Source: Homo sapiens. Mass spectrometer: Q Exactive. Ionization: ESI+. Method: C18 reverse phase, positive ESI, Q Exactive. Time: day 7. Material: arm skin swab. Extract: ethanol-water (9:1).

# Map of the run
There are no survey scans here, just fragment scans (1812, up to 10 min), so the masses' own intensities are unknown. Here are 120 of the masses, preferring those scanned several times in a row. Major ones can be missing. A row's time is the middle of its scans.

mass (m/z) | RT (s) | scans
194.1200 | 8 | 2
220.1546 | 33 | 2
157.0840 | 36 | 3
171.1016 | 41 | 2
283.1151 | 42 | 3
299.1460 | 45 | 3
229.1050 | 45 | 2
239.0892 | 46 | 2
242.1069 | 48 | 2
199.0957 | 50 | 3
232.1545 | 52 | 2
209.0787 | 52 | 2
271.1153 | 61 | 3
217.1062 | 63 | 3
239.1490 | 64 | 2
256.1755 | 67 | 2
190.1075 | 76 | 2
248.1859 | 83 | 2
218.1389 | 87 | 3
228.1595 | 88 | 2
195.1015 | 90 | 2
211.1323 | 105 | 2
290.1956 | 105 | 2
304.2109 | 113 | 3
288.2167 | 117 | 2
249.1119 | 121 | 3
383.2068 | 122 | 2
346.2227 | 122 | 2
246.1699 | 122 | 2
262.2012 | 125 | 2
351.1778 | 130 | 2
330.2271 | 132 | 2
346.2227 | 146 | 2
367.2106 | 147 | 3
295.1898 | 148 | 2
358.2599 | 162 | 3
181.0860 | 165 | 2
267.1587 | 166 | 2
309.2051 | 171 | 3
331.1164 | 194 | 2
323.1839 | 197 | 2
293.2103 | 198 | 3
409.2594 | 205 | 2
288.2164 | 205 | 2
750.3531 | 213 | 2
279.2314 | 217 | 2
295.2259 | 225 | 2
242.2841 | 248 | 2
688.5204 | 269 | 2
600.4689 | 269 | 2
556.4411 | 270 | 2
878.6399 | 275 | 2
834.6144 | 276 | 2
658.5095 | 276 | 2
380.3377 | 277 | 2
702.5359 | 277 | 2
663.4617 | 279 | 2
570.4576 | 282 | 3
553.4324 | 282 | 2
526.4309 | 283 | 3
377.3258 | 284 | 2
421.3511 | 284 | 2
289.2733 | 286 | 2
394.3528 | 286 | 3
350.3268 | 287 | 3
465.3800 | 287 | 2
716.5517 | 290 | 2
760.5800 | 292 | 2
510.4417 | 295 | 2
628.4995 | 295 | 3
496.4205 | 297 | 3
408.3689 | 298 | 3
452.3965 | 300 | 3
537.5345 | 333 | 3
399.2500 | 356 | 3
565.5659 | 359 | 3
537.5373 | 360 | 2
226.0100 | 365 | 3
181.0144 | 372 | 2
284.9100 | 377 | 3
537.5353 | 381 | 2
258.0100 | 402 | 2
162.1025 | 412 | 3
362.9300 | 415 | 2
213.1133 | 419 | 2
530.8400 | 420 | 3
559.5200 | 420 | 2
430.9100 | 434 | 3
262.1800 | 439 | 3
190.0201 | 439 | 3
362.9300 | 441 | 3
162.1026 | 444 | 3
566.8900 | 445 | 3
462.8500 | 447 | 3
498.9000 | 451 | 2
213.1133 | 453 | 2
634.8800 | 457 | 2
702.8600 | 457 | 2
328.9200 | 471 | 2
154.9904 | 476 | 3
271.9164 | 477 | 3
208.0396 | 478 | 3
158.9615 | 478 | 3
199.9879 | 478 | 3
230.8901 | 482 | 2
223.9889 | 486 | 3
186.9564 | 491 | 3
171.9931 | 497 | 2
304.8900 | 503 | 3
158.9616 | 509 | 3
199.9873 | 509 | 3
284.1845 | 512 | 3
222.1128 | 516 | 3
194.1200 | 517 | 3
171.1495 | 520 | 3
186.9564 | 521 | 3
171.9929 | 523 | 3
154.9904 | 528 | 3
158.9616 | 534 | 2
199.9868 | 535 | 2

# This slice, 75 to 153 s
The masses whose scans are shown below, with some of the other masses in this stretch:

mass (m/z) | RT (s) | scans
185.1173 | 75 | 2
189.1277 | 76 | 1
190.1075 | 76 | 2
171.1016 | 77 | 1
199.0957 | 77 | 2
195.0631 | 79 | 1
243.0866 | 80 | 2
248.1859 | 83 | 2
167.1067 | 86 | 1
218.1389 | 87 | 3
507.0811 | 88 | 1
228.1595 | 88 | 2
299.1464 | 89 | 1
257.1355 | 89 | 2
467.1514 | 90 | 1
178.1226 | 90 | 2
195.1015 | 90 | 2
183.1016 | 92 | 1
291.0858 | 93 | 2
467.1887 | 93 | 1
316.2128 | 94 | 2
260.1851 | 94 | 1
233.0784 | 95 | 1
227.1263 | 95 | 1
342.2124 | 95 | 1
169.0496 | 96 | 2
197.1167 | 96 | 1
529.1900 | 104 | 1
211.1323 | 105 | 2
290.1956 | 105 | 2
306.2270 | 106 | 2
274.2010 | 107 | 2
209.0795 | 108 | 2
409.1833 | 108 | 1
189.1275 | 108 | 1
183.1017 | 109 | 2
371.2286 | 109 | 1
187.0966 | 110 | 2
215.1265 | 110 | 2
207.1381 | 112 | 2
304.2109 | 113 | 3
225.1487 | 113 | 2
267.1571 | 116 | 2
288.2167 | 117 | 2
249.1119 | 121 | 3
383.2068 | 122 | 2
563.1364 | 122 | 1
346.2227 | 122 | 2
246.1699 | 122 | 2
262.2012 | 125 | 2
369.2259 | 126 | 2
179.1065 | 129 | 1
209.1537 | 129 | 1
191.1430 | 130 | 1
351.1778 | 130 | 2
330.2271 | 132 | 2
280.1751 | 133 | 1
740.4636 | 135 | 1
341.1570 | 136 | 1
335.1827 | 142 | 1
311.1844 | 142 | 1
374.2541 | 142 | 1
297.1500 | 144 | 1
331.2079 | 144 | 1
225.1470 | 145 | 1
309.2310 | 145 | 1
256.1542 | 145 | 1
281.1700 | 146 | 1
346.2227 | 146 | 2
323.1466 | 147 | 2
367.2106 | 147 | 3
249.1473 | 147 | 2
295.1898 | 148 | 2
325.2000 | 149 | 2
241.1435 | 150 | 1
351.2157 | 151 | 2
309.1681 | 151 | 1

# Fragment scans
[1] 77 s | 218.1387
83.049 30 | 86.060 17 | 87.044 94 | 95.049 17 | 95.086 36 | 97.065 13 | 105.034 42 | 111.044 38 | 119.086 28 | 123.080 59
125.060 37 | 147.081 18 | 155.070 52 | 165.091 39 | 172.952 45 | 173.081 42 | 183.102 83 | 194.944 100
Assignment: Ion C10H20NO4+, likely [M+NH4]+ of C10H16O4; structure open.
Annotated peaks:
  183.102 = C10H15O3+ loss of H2O + NH3
  173.081 = C8H13O4+ loss of C2H7N
  165.091 = C10H13O2+ loss of 2 H2O + NH3
  155.070 = C8H11O3+
  147.081 = C10H11O+
  125.060 = C7H9O2+
  123.080 = C8H11O+
  119.086 = C9H11+
  111.044 = C6H7O2+
  105.034 = C7H5O+
  97.065 = C6H9O+ loss of C4H11NO3
  95.086 = C7H11+ loss of C3H9NO4
  95.049 = C6H7O+
  87.044 = C4H7O2+ loss of C6H13NO2
  83.049 = C5H7O+ loss of C5H13NO3

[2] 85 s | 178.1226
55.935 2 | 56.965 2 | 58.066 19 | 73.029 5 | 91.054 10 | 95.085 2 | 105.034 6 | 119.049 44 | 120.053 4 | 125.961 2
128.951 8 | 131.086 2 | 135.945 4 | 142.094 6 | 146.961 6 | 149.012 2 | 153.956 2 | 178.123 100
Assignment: Ion C11H16NO+, likely [M]+ of C11H16NO; structure open.
Candidates for C11H16NO [M]+, with the chance of each:
  trimethyl(phenacyl)azanium, C[N+](C)(C)CC(=O)c1ccccc1: 0.51
  something else: 0.49
Annotated peaks:
  178.123 = C11H16NO+ precursor
  131.086 = C10H11+ loss of CH5NO
  119.049 = C8H7O+ loss of C3H9N
  105.034 = C7H5O+ loss of C4H11N
  95.085 = C7H11+ loss of C4H5NO
  91.054 = C7H7+ loss of C4H9NO
  58.066 = C3H8N+ loss of C8H8O

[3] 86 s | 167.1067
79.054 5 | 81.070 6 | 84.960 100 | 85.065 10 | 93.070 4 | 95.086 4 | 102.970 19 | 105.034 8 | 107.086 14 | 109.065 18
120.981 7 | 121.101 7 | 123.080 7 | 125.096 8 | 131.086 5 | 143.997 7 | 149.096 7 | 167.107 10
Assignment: Ion C10H15O2+, likely [M+H]+ of C10H14O2; structure open. Much of the strong signal is not assigned to this ion.

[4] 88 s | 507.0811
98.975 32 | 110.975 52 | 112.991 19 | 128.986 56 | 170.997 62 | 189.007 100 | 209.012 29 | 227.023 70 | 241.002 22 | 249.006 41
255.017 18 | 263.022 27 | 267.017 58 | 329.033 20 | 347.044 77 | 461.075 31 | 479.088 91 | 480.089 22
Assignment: Reads as metal adduct ion.

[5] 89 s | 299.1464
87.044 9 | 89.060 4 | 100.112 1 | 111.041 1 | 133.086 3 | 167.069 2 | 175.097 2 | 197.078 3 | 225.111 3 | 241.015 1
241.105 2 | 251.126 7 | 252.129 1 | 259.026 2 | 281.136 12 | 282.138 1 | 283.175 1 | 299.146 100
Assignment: Ion C13H24NaO6+, likely [M+Na]+ of C13H24O6; structure open. A better scan would help confirm this.
Annotated peaks:
  299.146 = C13H24NaO6+ precursor
  281.136 = C13H22NaO5+ loss of H2O
  251.126 = C12H20NaO4+ loss of CH4O2
  241.105 = C10H18NaO5+ loss of C3H6O
  197.078 = C8H14NaO4+ loss of C5H10O2
  175.097 = C8H15O4+ loss of C5H9NaO2
  167.069 = C7H12NaO3+ loss of C6H12O3
  133.086 = C6H13O3+ loss of C7H11NaO3
  111.041 = C4H8NaO2+ loss of C9H16O4
  89.060 = C4H9O2+
  87.044 = C4H7O2+

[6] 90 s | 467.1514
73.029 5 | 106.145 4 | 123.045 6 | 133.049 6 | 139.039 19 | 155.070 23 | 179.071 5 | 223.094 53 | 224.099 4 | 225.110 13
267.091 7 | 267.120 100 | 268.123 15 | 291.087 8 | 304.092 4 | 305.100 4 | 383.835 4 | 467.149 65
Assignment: Best ion formula, uncertain: C20H28NaO11+. A better scan would help confirm this.
Annotated peaks:
  467.149 = C20H28NaO11+ precursor
  305.100 = C14H18NaO6+ loss of C6H10O5
  291.087 = C15H15O6+
  267.120 = C12H20NaO5+
  225.110 = C10H18NaO4+
  223.094 = C10H16NaO4+
  179.071 = C10H11O3+
  155.070 = C8H11O3+
  139.039 = C7H7O3+
  133.049 = C5H9O4+
  123.045 = C7H7O2+
  73.029 = C3H5O2+

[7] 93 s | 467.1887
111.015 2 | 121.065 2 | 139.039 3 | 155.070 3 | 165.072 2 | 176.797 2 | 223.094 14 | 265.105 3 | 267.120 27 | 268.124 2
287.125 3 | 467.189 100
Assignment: Best ion formula, uncertain: C21H32NaO10+.
Annotated peaks:
  467.189 = C21H32NaO10+ precursor
  287.125 = C15H20NaO4+ loss of C6H12O6
  267.120 = C12H20NaO5+
  223.094 = C10H16NaO4+
  155.070 = C8H11O3+
  139.039 = C7H7O3+
  121.065 = C8H9O+

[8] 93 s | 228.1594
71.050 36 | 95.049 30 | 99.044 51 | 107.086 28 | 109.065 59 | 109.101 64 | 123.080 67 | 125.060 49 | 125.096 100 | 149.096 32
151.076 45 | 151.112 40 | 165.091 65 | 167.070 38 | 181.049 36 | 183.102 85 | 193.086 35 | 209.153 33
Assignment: Ion C12H22NO3+, likely [M+NH4]+ of C12H18O3; structure open.
Annotated peaks:
  183.102 = C10H15O3+ loss of C2H7N
  165.091 = C10H13O2+
  151.112 = C10H15O+ loss of C2H7NO2
  151.076 = C9H11O2+
  149.096 = C10H13O+
  125.096 = C8H13O+ loss of C4H9NO2
  125.060 = C7H9O2+ loss of C5H13NO
  123.080 = C8H11O+ loss of C4H11NO2
  109.101 = C8H13+ loss of C4H9NO3
  109.065 = C7H9O+ loss of C5H13NO2
  107.086 = C8H11+ loss of C4H11NO3
  99.044 = C5H7O2+ loss of C7H15NO
  95.049 = C6H7O+ loss of C6H15NO2
  71.050 = C4H7O+ loss of C8H15NO2

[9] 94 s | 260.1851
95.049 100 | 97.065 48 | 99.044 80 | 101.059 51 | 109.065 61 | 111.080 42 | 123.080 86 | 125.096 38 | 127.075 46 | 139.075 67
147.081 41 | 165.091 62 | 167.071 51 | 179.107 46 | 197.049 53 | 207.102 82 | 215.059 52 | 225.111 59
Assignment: Ion C13H26NO4+, likely [M+NH4]+ of C13H22O4; structure open. A better scan would help confirm this.
Annotated peaks:
  179.107 = C11H15O2+
  165.091 = C10H13O2+
  147.081 = C10H11O+
  139.075 = C8H11O2+
  127.075 = C7H11O2+ loss of C6H15NO2
  125.096 = C8H13O+ loss of C5H13NO3
  123.080 = C8H11O+
  111.080 = C7H11O+ loss of C6H15NO3
  109.065 = C7H9O+
  101.059 = C5H9O2+ loss of C8H17NO2
  99.044 = C5H7O2+ loss of C8H19NO2
  97.065 = C6H9O+ loss of C7H17NO3
  95.049 = C6H7O+

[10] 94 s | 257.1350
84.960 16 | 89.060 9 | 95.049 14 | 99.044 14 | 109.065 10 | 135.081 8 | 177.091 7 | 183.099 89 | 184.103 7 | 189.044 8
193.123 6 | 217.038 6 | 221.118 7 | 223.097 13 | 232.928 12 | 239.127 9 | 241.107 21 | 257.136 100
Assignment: Ion C11H22NaO5+, likely [M+Na]+ of C11H22O5; structure open.
Annotated peaks:
  257.136 = C11H22NaO5+ precursor
  239.127 = C11H20NaO4+ loss of H2O
  183.099 = C8H16NaO3+ loss of C3H6O2
  135.081 = C9H11O+
  109.065 = C7H9O+
  99.044 = C5H7O2+
  95.049 = C6H7O+
  89.060 = C4H9O2+ loss of C7H13NaO3

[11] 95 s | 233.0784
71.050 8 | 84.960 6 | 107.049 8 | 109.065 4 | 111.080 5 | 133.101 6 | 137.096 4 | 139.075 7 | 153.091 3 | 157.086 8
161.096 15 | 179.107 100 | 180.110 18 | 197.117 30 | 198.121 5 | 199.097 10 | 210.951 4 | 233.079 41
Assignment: Best ion formula, uncertain: C11H14NaO4+. A better scan would help confirm this. Much of the strong signal is not assigned to this ion.

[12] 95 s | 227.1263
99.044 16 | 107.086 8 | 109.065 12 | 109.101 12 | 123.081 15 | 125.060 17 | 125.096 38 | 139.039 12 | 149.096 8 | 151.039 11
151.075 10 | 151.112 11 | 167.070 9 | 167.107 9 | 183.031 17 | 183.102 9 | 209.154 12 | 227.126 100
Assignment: Neutral losses: C2H4O2 to 167.107. Small ions: 109.101 C8H13+, 107.086 C8H11+.

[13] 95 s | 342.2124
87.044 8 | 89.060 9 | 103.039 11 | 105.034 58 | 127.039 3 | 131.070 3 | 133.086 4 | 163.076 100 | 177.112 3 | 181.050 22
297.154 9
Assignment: Ion C14H32NO8+, likely [M+NH4]+ of C14H28O8; structure open. A better scan would help confirm this.
Annotated peaks:
  297.154 = C12H25O8+ loss of C2H7N
  181.050 = C9H9O4+
  163.076 = C10H11O2+
  133.086 = C6H13O3+
  105.034 = C7H5O+
  103.039 = C4H7O3+
  89.060 = C4H9O2+
  87.044 = C4H7O2+

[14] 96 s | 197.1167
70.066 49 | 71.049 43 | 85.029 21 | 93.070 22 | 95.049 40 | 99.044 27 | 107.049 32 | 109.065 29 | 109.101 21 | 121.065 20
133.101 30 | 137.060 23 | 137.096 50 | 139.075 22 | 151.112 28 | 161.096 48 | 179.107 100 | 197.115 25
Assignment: Neutral losses: H2O to 179.107, 2 H2O to 161.096, C2H4O2 to 137.096, CH2O2 + H2O to 133.101. Small ions: 133.101 C10H13+, 109.101 C8H13+, 93.070 C7H9+, 85.029 C4H5O2+.

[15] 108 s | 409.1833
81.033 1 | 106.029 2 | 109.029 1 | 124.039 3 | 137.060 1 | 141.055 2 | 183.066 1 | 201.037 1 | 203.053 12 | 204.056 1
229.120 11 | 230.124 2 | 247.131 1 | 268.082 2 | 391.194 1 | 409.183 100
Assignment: Ion C19H30NaO8+, likely [M+Na]+ of C19H30O8; structure open.
Candidates for C19H30O8 [M+Na]+, with the chance of each:
  CC(=O)C=C(O)C1=C(C)CC(OC2OC(CO)C(O)C(O)C2O)CC1(C)C: 0.06
  Citroside A, CC(=O)C=C=C1C(C)(C)CC(O)CC1(C)OC1OC(CO)C(O)C(O)C1O: 0.05
  something else: 0.89
Annotated peaks:
  409.183 = C19H30NaO8+ precursor
  247.131 = C13H20NaO3+ loss of C6H10O5
  229.120 = C13H18NaO2+ loss of C6H12O6
  203.053 = C6H12NaO6+
  201.037 = C6H10NaO6+
  183.066 = C9H11O4+
  141.055 = C7H9O3+
  137.060 = C8H9O2+
  109.029 = C6H5O2+
  81.033 = C5H5O+

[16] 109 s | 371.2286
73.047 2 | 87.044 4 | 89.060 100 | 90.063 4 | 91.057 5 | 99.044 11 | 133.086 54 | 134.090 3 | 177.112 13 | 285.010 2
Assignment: Octaethylene glycol, OCCOCCOCCOCCOCCOCCOCCOCCO; C16H34O9, [M+H]+. No standard was run. Likely class: Organooxygen compounds.
Candidates for C16H34O9 [M+H]+, with the chance of each:
  Octaethylene glycol, OCCOCCOCCOCCOCCOCCOCCOCCO: 0.91
  something else: 0.09
Annotated peaks:
  177.112 = C8H17O4+ (piece *CCOCCOCCOCCO)
  133.086 = C6H13O3+ (piece *CCOCCOCCO)
  99.044 = C5H7O2+
  89.060 = C4H9O2+ (piece *CCOCCO)
  87.044 = C4H7O2+

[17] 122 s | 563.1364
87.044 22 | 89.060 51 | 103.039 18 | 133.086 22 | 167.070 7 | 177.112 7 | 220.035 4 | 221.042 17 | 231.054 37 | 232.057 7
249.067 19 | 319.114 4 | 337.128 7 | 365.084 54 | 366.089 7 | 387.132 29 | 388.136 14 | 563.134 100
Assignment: Ion C24H28NaO14+, likely [M+Na]+ of C24H28O14; structure open.
Candidates for C24H28O14 [M+Na]+, with the chance of each:
  COc1cc(C(=O)OCC2OC(Oc3c(OC)cc(C(=O)O)cc3OC)C(O)C(O)C2O)cc(OC)c1O: 0.50
  COc1cc(C(=O)OCC2OC(OC(=O)c3cc(OC)c(O)c(OC)c3)C(O)C(O)C2O)cc(OC)c1O: 0.11
  something else: 0.39
Annotated peaks:
  563.134 = C24H28NaO14+ precursor
  319.114 = C15H20NaO6+
  221.042 = C9H10NaO5+
  177.112 = C8H17O4+
  167.070 = C9H11O3+
  133.086 = C6H13O3+
  103.039 = C4H7O3+
  89.060 = C4H9O2+
  87.044 = C4H7O2+

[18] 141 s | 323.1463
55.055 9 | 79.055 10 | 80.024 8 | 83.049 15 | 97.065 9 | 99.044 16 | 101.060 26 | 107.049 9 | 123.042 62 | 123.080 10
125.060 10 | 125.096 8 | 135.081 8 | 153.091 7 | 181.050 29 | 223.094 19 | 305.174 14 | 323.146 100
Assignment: Ion C15H24NaO6+, likely [M+Na]+ of C15H24O6; structure open.
Annotated peaks:
  323.146 = C15H24NaO6+ precursor
  223.094 = C10H16NaO4+ loss of C5H8O2
  181.050 = C9H9O4+
  153.091 = C9H13O2+ loss of C6H11NaO4
  135.081 = C9H11O+ loss of C6H13NaO5
  125.096 = C8H13O+ loss of C7H11NaO5
  125.060 = C7H9O2+ loss of C8H15NaO4
  123.080 = C8H11O+
  123.042 = C5H8NaO2+
  107.049 = C7H7O+
  101.060 = C5H9O2+
  99.044 = C5H7O2+
  97.065 = C6H9O+
  83.049 = C5H7O+
  79.055 = C6H7+
  55.055 = C4H7+

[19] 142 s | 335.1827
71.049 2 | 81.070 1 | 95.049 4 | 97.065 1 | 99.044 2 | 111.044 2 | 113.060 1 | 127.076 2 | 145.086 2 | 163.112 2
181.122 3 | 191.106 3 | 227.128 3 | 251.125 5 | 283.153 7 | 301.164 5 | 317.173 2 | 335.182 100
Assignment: Ion C17H28NaO5+, likely [M+Na]+ of C17H28O5; structure open. A better scan would help confirm this.
Annotated peaks:
  335.182 = C17H28NaO5+ precursor
  317.173 = C17H26NaO4+ loss of H2O
  251.125 = C12H20NaO4+ loss of C5H8O
  227.128 = C12H19O4+ loss of C5H9NaO
  191.106 = C12H15O2+
  181.122 = C11H17O2+ loss of C6H11NaO3
  163.112 = C11H15O+ loss of C6H13NaO4
  145.086 = C7H13O3+ loss of C10H15NaO2
  127.076 = C7H11O2+
  113.060 = C6H9O2+
  111.044 = C6H7O2+
  99.044 = C5H7O2+
  97.065 = C6H9O+
  95.049 = C6H7O+
  81.070 = C6H9+
  71.049 = C4H7O+

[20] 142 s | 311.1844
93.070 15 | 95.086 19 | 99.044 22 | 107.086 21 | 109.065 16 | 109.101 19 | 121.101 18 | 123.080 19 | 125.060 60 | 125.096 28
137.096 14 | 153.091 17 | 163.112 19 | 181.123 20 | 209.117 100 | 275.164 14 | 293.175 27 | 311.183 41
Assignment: Best ion formula, uncertain: C17H27O5+. A better scan would help confirm this.
Annotated peaks:
  311.183 = C17H27O5+ precursor
  293.175 = C17H25O4+ loss of H2O
  275.164 = C17H23O3+ loss of 2 H2O
  209.117 = C12H17O3+ loss of C5H10O2
  181.123 = C11H17O2+ loss of C6H10O3
  163.112 = C11H15O+ loss of C6H12O4
  153.091 = C9H13O2+ loss of C8H14O3
  137.096 = C9H13O+ loss of C8H14O4
  125.096 = C8H13O+ loss of C9H14O4
  125.060 = C7H9O2+ loss of C10H18O3
  123.080 = C8H11O+ loss of C9H16O4
  121.101 = C9H13+ loss of C8H14O5
  109.101 = C8H13+
  109.065 = C7H9O+
  107.086 = C8H11+
  99.044 = C5H7O2+
  95.086 = C7H11+
  93.070 = C7H9+

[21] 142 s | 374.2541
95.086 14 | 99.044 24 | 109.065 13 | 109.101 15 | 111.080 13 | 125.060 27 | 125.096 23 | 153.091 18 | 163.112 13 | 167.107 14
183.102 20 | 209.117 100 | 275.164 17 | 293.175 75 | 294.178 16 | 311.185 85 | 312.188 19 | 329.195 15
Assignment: Ion C19H36NO6+, likely [M+NH4]+ of C19H32O6; structure open.
Annotated peaks:
  329.195 = C17H29O6+ loss of C2H7N
  311.185 = C17H27O5+
  293.175 = C17H25O4+
  275.164 = C17H23O3+
  183.102 = C10H15O3+ loss of C9H21NO3
  167.107 = C10H15O2+
  163.112 = C11H15O+
  153.091 = C9H13O2+
  125.096 = C8H13O+
  125.060 = C7H9O2+
  111.080 = C7H11O+
  109.101 = C8H13+
  109.065 = C7H9O+
  99.044 = C5H7O2+
  95.086 = C7H11+

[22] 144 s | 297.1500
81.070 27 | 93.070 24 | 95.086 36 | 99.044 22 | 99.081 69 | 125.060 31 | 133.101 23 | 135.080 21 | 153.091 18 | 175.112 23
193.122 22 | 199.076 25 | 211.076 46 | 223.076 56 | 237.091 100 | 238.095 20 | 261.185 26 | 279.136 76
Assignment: Formula candidates: C19H21O3+, score 0.70. Assuming C19H21O3+: peaks explained: 279.136 C19H19O2+, 237.091 C16H13O2+, 223.076 C15H11O2+, 211.076 C14H11O2+, 199.076 C13H11O2+, 193.122 C12H17O2+, 175.112 C12H15O+, 153.091 C9H13O2+, 135.080 C9H11O+, 133.101 C10H13+, 125.060 C7H9O2+, 99.081 C6H11O+, 99.044 C5H7O2+, 95.086 C7H11+, 93.070 C7H9+, 81.070 C6H9+.

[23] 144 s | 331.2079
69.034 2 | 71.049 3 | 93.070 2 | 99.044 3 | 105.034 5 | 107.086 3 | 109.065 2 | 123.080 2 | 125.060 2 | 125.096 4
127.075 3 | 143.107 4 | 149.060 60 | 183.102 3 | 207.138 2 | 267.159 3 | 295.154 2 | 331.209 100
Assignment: Best ion formula, uncertain: C15H32NaO6+. This ion alone may not settle the call.

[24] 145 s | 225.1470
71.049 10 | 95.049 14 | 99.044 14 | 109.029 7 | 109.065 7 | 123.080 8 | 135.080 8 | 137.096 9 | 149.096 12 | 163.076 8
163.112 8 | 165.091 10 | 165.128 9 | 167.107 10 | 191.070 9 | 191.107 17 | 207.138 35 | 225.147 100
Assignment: Formula candidates: C13H21O3+, score 0.88. Assuming C13H21O3+: fragment formulas: 207.138 C13H19O2+, 191.107 C12H15O2+, 167.107 C10H15O2+, 165.128 C11H17O+, 165.091 C10H13O2+, 163.112 C11H15O+, 163.076 C10H11O2+, 149.096 C10H13O+, 137.096 C9H13O+, 135.080 C9H11O+, 123.080 C8H11O+, 109.065 C7H9O+, 109.029 C6H5O2+, 99.044 C5H7O2+, 95.049 C6H7O+, 71.049 C4H7O+. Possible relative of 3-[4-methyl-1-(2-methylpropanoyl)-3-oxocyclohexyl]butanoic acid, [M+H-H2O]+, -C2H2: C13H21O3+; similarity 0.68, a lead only.

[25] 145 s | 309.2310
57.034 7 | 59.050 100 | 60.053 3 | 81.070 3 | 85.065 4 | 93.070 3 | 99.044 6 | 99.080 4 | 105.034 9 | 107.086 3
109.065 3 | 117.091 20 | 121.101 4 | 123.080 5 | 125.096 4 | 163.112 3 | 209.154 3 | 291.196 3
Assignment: Small ions: 59.050 C3H7O+, 57.034 C3H5O+.

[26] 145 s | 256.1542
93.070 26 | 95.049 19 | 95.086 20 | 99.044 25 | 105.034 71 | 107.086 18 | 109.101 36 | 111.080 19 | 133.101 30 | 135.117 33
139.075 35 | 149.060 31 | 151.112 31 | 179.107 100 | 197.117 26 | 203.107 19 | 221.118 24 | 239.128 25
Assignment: Ion C13H22NO4+, likely [M+NH4]+ of C13H18O4; structure open.
Annotated peaks:
  239.128 = C13H19O4+ loss of NH3
  221.118 = C13H17O3+ loss of H2O + NH3
  203.107 = C13H15O2+ loss of 2 H2O + NH3
  197.117 = C11H17O3+ loss of C2H5NO
  179.107 = C11H15O2+ loss of C2H7NO2
  151.112 = C10H15O+ loss of C3H7NO3
  139.075 = C8H11O2+ loss of C5H11NO2
  135.117 = C10H15+ loss of C3H7NO4
  133.101 = C10H13+ loss of C3H9NO4
  111.080 = C7H11O+ loss of C6H11NO3
  109.101 = C8H13+ loss of C5H9NO4
  107.086 = C8H11+ loss of C5H11NO4
  105.034 = C7H5O+
  99.044 = C5H7O2+ loss of C8H15NO2
  95.086 = C7H11+ loss of C6H11NO4
  95.049 = C6H7O+ loss of C7H15NO3
  93.070 = C7H9+ loss of C6H13NO4

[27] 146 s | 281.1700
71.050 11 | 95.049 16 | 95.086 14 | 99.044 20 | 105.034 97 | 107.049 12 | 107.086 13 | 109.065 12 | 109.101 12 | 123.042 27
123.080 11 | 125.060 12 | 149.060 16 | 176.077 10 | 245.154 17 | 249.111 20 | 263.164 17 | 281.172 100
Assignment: Small ions: 109.101 C8H13+, 107.086 C8H11+, 95.086 C7H11+.

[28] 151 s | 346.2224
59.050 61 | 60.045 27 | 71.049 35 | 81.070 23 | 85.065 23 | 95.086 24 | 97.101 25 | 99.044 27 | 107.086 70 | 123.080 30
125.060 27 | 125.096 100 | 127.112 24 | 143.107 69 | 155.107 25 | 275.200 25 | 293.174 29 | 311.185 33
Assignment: Best ion formula, uncertain: C17H32NO6+.
Annotated peaks:
  311.185 = C17H27O5+ loss of H2O + NH3
  293.174 = C17H25O4+ loss of 2 H2O + NH3
  155.107 = C9H15O2+ loss of C8H17NO4
  143.107 = C8H15O2+
  127.112 = C8H15O+
  125.096 = C8H13O+
  125.060 = C7H9O2+
  123.080 = C8H11O+
  107.086 = C8H11+
  99.044 = C5H7O2+
  97.101 = C7H13+
  95.086 = C7H11+
  85.065 = C5H9O+
  81.070 = C6H9+
  71.049 = C4H7O+
  59.050 = C3H7O+

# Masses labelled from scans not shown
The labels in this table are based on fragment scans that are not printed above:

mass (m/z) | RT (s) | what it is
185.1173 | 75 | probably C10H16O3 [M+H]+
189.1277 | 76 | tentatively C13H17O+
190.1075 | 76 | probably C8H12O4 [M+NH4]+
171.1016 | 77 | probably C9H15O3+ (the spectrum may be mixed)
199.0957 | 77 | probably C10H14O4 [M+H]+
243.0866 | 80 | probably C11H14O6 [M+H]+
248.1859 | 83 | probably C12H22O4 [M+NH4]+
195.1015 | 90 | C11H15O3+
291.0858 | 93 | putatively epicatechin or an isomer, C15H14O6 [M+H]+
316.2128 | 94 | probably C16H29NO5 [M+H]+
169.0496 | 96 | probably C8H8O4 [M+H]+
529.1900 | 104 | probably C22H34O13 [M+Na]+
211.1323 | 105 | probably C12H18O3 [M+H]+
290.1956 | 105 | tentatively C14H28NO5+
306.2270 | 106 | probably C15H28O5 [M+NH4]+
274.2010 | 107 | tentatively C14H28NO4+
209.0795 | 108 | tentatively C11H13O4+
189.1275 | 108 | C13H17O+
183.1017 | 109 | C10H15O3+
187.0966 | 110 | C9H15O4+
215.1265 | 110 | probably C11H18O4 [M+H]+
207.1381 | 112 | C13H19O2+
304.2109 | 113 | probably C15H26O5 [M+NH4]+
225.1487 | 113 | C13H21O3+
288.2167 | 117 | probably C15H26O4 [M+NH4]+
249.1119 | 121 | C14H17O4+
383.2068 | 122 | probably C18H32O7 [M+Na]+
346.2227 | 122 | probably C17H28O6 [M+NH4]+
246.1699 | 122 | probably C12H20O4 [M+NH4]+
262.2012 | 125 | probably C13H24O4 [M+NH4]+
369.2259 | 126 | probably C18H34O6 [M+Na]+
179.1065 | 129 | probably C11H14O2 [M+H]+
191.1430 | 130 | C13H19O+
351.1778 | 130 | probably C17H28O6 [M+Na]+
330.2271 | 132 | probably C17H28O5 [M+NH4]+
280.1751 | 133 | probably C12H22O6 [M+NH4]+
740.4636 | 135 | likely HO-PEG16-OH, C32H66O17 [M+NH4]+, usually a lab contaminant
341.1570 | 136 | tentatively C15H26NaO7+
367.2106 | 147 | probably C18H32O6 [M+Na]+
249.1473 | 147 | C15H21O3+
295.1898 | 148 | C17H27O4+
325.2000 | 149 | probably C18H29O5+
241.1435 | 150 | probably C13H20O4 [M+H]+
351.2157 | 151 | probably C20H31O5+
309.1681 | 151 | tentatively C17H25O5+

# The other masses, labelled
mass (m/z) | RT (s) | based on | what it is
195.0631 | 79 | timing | probably [M+Na]+ of the molecule that gives 190.1075 (C8H12O4)
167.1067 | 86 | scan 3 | probably C10H14O2 [M+H]+ (the spectrum may be mixed)
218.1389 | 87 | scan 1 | probably C10H16O4 [M+NH4]+
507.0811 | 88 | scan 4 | probably a metal adduct ion
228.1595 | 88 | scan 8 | probably C12H18O3 [M+NH4]+
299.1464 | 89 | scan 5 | probably C13H24O6 [M+Na]+
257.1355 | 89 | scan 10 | probably C11H22O5 [M+Na]+
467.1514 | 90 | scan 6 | tentatively C20H28NaO11+
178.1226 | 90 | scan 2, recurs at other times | probably C11H16NO [M]+ (perhaps background, or a peak's tail)
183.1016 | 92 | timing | probably [M+H-H2O]+ of the molecule that gives 218.1389 (C10H16O4)
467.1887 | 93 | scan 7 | tentatively C21H32NaO10+
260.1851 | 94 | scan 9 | probably C13H22O4 [M+NH4]+
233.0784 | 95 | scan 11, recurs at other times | tentatively C11H14NaO4+ (the spectrum may be mixed) (perhaps background, or a peak's tail)
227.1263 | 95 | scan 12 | unassigned
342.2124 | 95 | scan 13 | probably C14H28O8 [M+NH4]+
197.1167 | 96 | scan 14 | unassigned
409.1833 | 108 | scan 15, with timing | probably C19H30O8 [M+Na]+, though it may just be [M+K]+ of the molecule that gives 371.2286 (Octaethylene glycol), usually a lab contaminant
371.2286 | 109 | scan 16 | Octaethylene glycol, C16H34O9 [M+H]+, usually a lab contaminant
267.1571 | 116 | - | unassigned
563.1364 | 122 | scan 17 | probably C24H28O14 [M+Na]+
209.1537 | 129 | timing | probably [M+H-2H2O]+ of the molecule that gives 262.2012 (C13H24O4)
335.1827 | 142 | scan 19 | probably C17H28O5 [M+Na]+
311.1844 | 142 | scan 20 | tentatively C17H27O5+
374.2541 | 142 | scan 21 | probably C19H32O6 [M+NH4]+
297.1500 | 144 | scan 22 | unassigned
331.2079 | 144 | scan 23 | tentatively C15H32NaO6+
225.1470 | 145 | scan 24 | unassigned
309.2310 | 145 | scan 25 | unassigned
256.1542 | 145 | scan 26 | probably C13H18O4 [M+NH4]+
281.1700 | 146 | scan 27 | unassigned
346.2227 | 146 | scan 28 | tentatively C17H32NO6+
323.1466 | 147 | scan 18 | probably C15H24O6 [M+Na]+

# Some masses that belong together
- At 76 s, 2 masses probably come from one molecule, C8H12O4: 190.1075 [M+NH4]+ and 195.0631 [M+Na]+.
- At 87 s, 2 masses probably come from one molecule, C10H16O4: 218.1389 [M+NH4]+ and 183.1016 [M+H-H2O]+.
- At 125 s, 2 masses probably come from one molecule, C13H24O4: 262.2012 [M+NH4]+ and 209.1537 [M+H-2H2O]+.